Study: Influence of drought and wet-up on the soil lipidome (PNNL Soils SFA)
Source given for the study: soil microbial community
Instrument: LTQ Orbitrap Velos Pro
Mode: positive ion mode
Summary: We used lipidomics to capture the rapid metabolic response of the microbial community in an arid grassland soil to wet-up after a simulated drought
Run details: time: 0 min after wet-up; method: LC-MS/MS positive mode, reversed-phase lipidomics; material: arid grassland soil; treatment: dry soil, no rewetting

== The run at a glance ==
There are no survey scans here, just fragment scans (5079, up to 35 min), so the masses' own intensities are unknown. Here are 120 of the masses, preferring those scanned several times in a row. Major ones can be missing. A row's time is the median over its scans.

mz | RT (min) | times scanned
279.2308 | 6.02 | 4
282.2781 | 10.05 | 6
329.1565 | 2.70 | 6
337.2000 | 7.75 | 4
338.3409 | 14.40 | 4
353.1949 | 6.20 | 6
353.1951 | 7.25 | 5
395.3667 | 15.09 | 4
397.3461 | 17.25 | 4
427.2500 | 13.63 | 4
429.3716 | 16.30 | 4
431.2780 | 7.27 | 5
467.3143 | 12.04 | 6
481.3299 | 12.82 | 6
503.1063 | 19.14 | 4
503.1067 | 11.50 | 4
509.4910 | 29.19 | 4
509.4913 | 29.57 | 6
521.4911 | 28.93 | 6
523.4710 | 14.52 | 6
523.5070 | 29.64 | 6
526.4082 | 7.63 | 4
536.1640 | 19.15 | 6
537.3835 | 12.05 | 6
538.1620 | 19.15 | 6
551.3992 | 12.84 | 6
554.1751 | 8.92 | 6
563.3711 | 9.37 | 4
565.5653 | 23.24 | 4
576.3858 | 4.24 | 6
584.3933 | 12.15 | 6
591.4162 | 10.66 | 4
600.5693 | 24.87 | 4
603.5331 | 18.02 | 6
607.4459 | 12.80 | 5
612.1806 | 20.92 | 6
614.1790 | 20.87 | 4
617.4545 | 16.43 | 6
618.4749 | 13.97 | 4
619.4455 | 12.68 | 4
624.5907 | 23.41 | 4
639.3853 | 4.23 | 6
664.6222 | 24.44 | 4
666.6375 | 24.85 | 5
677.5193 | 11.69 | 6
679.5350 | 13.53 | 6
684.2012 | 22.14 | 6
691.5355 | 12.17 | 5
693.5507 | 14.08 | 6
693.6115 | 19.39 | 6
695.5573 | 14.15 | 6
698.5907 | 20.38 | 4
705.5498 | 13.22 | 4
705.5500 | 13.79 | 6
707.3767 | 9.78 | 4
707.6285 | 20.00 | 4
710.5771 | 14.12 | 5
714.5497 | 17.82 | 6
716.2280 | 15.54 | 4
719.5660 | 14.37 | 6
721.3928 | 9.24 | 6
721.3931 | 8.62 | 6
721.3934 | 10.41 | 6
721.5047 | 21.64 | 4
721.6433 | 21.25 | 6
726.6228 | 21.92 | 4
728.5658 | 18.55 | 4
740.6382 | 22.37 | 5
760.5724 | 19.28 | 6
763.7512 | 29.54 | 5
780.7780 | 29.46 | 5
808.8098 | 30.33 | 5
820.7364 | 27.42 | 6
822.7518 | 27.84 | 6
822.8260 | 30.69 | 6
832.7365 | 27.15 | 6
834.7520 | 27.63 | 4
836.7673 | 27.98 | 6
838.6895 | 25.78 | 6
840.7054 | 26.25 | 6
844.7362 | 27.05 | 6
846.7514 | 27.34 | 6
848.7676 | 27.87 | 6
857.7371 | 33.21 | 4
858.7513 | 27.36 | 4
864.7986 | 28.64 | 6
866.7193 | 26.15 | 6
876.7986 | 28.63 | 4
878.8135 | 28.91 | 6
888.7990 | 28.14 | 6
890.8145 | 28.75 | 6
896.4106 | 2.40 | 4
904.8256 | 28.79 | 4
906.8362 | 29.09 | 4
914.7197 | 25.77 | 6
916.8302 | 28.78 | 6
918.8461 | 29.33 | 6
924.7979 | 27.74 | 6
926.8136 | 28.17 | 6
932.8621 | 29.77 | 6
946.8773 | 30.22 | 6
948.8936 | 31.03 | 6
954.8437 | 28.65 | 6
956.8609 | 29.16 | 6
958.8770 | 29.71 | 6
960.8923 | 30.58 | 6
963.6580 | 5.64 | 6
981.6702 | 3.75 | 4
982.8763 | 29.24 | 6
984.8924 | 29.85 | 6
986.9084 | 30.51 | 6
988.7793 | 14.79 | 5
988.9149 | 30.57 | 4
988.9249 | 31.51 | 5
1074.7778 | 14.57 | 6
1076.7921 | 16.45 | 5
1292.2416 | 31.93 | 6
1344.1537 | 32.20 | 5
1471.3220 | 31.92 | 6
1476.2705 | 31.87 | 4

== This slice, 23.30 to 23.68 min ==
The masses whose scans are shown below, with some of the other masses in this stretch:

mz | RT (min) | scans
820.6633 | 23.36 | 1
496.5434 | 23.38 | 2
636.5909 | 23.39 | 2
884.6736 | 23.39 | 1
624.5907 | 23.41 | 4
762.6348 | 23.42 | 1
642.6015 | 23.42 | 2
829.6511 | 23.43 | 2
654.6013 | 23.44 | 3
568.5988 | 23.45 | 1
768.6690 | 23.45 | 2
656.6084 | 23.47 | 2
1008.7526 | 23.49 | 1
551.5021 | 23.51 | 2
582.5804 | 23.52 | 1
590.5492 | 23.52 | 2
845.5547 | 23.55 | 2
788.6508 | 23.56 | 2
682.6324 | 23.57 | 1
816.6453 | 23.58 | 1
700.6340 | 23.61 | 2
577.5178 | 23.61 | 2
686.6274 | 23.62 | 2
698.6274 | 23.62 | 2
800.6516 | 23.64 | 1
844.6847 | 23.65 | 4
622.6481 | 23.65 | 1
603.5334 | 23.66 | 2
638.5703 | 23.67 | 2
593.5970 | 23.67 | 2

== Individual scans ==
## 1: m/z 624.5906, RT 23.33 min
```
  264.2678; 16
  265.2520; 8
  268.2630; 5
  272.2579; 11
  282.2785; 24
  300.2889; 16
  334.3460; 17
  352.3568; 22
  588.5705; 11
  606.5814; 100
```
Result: Ion formula C39H78NO4+; adduct and structure open.
Fragment ions:
- 606.5814 = C39H76NO3+
- 588.5705 = C39H74NO2+
- 352.3568 = C23H46NO+
- 334.3460 = C23H44N+
- 300.2889 = C18H38NO2+
- 282.2785 = C18H36NO+
- 272.2579 = C16H34NO2+
- 268.2630 = C17H34NO+
- 265.2520 = C18H33O+
- 264.2678 = C18H34N+

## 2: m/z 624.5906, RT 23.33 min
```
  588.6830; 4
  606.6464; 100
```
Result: Best ion formula, uncertain: C39H78NO4+. Some main peaks are unassigned, so the spectrum may be mixed.

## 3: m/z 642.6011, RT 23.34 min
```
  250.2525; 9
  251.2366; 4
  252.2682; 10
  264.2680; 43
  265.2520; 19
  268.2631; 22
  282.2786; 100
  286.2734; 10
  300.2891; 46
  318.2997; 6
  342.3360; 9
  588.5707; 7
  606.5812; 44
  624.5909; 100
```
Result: Lipid Cer 39:0;O4 (C39H79NO5, [M+H]+); chains and positions are not fixed.
Fragment ions:
- 624.5909 = C39H78NO4+
- 606.5812 = C39H76NO3+
- 588.5707 = C39H74NO2+
- 342.3360 = C21H44NO2+
- 318.2997 = C18H40NO3+
- 300.2891 = C18H38NO2+
- 286.2734 = C17H36NO2+
- 282.2786 = C18H36NO+
- 268.2631 = C17H34NO+
- 265.2520 = C18H33O+
- 264.2680 = C18H34N+
- 252.2682 = C17H34N+
- 251.2366 = C17H31O+
- 250.2525 = C17H32N+

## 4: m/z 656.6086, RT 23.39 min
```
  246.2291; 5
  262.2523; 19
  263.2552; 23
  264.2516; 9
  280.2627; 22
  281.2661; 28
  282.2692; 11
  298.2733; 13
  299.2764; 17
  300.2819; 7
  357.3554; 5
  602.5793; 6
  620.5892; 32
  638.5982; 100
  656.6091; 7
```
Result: Best ion formula, uncertain: C40H80NO5+. What was isolated is the M+2 isotope of that ion.

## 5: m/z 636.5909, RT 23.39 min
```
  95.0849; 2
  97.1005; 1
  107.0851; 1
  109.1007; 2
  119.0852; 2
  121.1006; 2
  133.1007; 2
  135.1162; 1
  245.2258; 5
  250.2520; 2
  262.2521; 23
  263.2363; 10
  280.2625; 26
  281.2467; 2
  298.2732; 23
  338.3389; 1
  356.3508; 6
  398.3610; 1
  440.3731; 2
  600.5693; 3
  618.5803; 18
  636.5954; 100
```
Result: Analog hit: Cer 40:2;O2 | [M+H]+ | delta +15.9949 | +O. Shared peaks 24, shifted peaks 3. So [M+H]+ of C40H77NO4. Likely change: an extra oxygen (hydroxylated or oxidized form). Treat the relationship as a lead only.
Fragment ions:
- 636.5954 = C40H78NO4+ precursor
- 618.5803 = C40H76NO3+
- 600.5693 = C40H74NO2+
- 356.3508 = C22H46NO2+
- 298.2732 = C18H36NO2+
- 280.2625 = C18H34NO+
- 263.2363 = C18H31O+
- 262.2521 = C18H32N+
- 250.2520 = C17H32N+
- 245.2258 = C18H29+
- 135.1162 = C10H15+
- 133.1007 = C10H13+
- 121.1006 = C9H13+
- 119.0852 = C9H11+
- 109.1007 = C8H13+
- 107.0851 = C8H11+
- 97.1005 = C7H13+
- 95.0849 = C7H11+

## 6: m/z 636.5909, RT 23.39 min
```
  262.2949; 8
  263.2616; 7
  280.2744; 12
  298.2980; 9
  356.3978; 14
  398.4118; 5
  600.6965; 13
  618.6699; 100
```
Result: Ion formula C40H78NO4+; adduct and structure open. This scan alone may not settle the call. Some main peaks are unassigned, so the spectrum may be mixed.

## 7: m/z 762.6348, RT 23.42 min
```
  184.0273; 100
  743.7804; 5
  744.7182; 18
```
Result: Best ion formula, uncertain: C43H89NO7P+. This scan alone may not settle the call.
Fragment ions:
- 184.0273 = C8H9O3P+•

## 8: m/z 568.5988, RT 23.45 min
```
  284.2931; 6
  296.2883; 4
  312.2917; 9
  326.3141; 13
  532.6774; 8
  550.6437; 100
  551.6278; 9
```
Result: Likely inorganic or metal-containing ion. This scan alone may not settle the call.

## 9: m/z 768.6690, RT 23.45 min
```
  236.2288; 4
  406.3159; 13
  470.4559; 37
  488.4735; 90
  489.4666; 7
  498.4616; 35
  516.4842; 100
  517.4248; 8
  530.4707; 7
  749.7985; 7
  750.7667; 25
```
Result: Ion formula C46H90NO7+; adduct and structure open. This scan alone may not settle the call.

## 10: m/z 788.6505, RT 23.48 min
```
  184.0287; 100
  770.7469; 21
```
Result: Best ion formula, uncertain: C45H91NO7P+. This scan alone may not settle the call.
Fragment ions:
- 184.0287 = C8H9O3P+•

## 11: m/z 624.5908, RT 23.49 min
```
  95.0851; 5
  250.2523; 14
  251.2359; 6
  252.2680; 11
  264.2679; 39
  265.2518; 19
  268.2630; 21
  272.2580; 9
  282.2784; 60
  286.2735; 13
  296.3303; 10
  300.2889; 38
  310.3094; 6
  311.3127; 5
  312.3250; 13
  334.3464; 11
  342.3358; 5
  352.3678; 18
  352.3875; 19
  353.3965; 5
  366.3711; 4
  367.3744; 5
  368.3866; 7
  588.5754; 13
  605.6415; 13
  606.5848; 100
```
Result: Appears at about the same time as scan 3, and together they fit one molecule, C39H79NO5, as [M+H]+ there and [M+H-H2O]+ here. The ion is then C39H78NO4+.
Fragment ions:
- 368.3866 = C24H50NO+
- 366.3711 = C24H48NO+
- 342.3358 = C21H44NO2+
- 334.3464 = C23H44N+
- 312.3250 = C20H42NO+
- 310.3094 = C20H40NO+
- 300.2889 = C18H38NO2+
- 296.3303 = C20H42N+
- 286.2735 = C17H36NO2+
- 282.2784 = C18H36NO+
- 272.2580 = C16H34NO2+
- 268.2630 = C17H34NO+
- 265.2518 = C18H33O+
- 264.2679 = C18H34N+
- 252.2680 = C17H34N+
- 251.2359 = C17H31O+
- 250.2523 = C17H32N+
- 95.0851 = C7H11+

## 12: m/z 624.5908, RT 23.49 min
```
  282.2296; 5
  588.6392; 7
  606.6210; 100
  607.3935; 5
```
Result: Appears at about the same time as scan 3, and the two masses fit one molecule, C39H79NO5, as [M+H]+ there and [M+H-H2O]+ here. That would make the ion C39H78NO4+.

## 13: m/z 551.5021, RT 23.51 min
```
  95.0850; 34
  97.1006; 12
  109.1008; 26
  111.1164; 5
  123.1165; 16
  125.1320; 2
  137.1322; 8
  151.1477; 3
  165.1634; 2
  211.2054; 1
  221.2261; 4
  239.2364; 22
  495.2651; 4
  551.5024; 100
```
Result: Ion formula C35H67O4+; adduct and structure open. Class: Glycerolipids.
Fragment ions:
- 551.5024 = C35H67O4+ precursor
- 239.2364 = C16H31O+
- 221.2261 = C16H29+
- 211.2054 = C14H27O+
- 165.1634 = C12H21+
- 151.1477 = C11H19+
- 137.1322 = C10H17+
- 125.1320 = C9H17+
- 123.1165 = C9H15+
- 111.1164 = C8H15+
- 109.1008 = C8H13+
- 97.1006 = C7H13+
- 95.0850 = C7H11+

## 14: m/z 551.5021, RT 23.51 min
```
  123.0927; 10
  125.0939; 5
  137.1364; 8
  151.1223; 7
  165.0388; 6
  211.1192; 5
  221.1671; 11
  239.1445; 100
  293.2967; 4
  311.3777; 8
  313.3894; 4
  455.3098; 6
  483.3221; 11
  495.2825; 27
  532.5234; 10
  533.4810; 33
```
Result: Ion formula C35H67O4+; adduct and structure open. This scan alone may not settle the call.

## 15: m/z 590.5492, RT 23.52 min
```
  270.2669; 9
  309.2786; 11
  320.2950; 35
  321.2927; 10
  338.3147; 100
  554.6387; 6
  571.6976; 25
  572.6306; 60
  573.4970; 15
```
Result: Ion formula C38H72NO3+; adduct and structure open. This scan alone may not settle the call.

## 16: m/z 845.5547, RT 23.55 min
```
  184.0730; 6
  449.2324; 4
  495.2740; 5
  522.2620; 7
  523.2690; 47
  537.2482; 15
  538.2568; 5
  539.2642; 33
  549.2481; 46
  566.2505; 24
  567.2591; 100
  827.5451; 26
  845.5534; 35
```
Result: Likely formula C53H72N4O5 ([M+H]+, ion C53H73N4O5+). Class: Tetrapyrroles and derivatives.
Fragment ions:
- 845.5534 = C53H73N4O5+ precursor
- 827.5451 = C53H71N4O4+
- 567.2591 = C33H35N4O5+
- 566.2505 = C33H34N4O5+•
- 549.2481 = C33H33N4O4+
- 539.2642 = C32H35N4O4+
- 538.2568 = C34H36NO5+
- 537.2482 = C32H33N4O4+
- 523.2690 = C32H35N4O3+
- 522.2620 = C34H36NO4+
- 495.2740 = C31H35N4O2+

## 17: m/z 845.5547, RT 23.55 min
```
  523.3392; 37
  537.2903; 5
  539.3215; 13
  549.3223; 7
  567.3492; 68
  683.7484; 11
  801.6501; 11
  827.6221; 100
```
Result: Best ion formula, uncertain: C53H73N4O5+. This scan alone may not settle the call.

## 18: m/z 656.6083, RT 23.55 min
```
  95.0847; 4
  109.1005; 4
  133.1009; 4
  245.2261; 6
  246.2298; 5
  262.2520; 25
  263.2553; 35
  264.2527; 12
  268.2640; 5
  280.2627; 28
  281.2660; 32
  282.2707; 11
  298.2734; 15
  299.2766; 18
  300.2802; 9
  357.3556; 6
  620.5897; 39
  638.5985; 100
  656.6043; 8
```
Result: Best ion formula, uncertain: C40H80NO5+. What was isolated is the M+2 isotope of that ion.

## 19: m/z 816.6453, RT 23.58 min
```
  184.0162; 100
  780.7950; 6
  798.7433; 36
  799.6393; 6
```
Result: Best ion formula, uncertain: C46H91NO8P+.
Fragment ions:
- 184.0162 = C7H7NO3P+

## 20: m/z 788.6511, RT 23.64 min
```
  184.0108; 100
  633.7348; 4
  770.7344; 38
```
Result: Best ion formula, uncertain: C45H91NO7P+. This scan alone may not settle the call. Some main peaks are unassigned, so the spectrum may be mixed.

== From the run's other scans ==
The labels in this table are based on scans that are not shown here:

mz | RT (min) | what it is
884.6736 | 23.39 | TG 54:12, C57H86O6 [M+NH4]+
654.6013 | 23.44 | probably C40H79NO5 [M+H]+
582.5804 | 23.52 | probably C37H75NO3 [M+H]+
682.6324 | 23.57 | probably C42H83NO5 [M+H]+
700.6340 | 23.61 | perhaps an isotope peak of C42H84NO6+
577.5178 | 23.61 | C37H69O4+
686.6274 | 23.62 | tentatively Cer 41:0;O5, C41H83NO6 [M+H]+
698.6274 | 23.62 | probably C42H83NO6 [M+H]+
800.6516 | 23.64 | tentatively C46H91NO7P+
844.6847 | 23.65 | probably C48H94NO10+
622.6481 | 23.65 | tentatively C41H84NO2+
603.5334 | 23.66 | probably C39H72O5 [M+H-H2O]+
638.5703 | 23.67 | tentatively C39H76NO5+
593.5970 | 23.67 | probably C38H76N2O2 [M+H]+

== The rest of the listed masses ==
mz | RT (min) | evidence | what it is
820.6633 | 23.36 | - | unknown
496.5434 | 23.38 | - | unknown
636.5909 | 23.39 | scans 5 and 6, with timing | probably [M+H-H2O]+ of the molecule that gives 654.6013 (C40H79NO5)
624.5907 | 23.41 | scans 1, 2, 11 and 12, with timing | probably [M+H-H2O]+ of the molecule that gives 642.6015 (Cer 39:0;O4)
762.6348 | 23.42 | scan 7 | tentatively C43H89NO7P+
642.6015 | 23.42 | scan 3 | Cer 39:0;O4, C39H79NO5 [M+H]+
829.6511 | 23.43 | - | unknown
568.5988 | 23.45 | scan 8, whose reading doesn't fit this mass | unknown
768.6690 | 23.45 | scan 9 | probably C46H90NO7+
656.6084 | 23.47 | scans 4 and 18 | perhaps an isotope peak of C40H80NO5+
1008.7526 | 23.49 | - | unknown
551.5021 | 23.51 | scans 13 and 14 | C35H67O4+
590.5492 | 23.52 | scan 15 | probably C38H72NO3+
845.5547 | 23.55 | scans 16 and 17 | probably C53H72N4O5 [M+H]+
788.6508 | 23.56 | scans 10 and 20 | tentatively C45H91NO7P+
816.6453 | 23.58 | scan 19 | tentatively C46H91NO8P+

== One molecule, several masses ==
- At 23.42 min, 2 masses probably come from one molecule, Cer 39:0;O4 (C39H79NO5): 642.6015 [M+H]+ and 624.5907 [M+H-H2O]+.
- At 23.44 min, 2 masses probably come from one molecule, C40H79NO5: 654.6013 [M+H]+ and 636.5909 [M+H-H2O]+.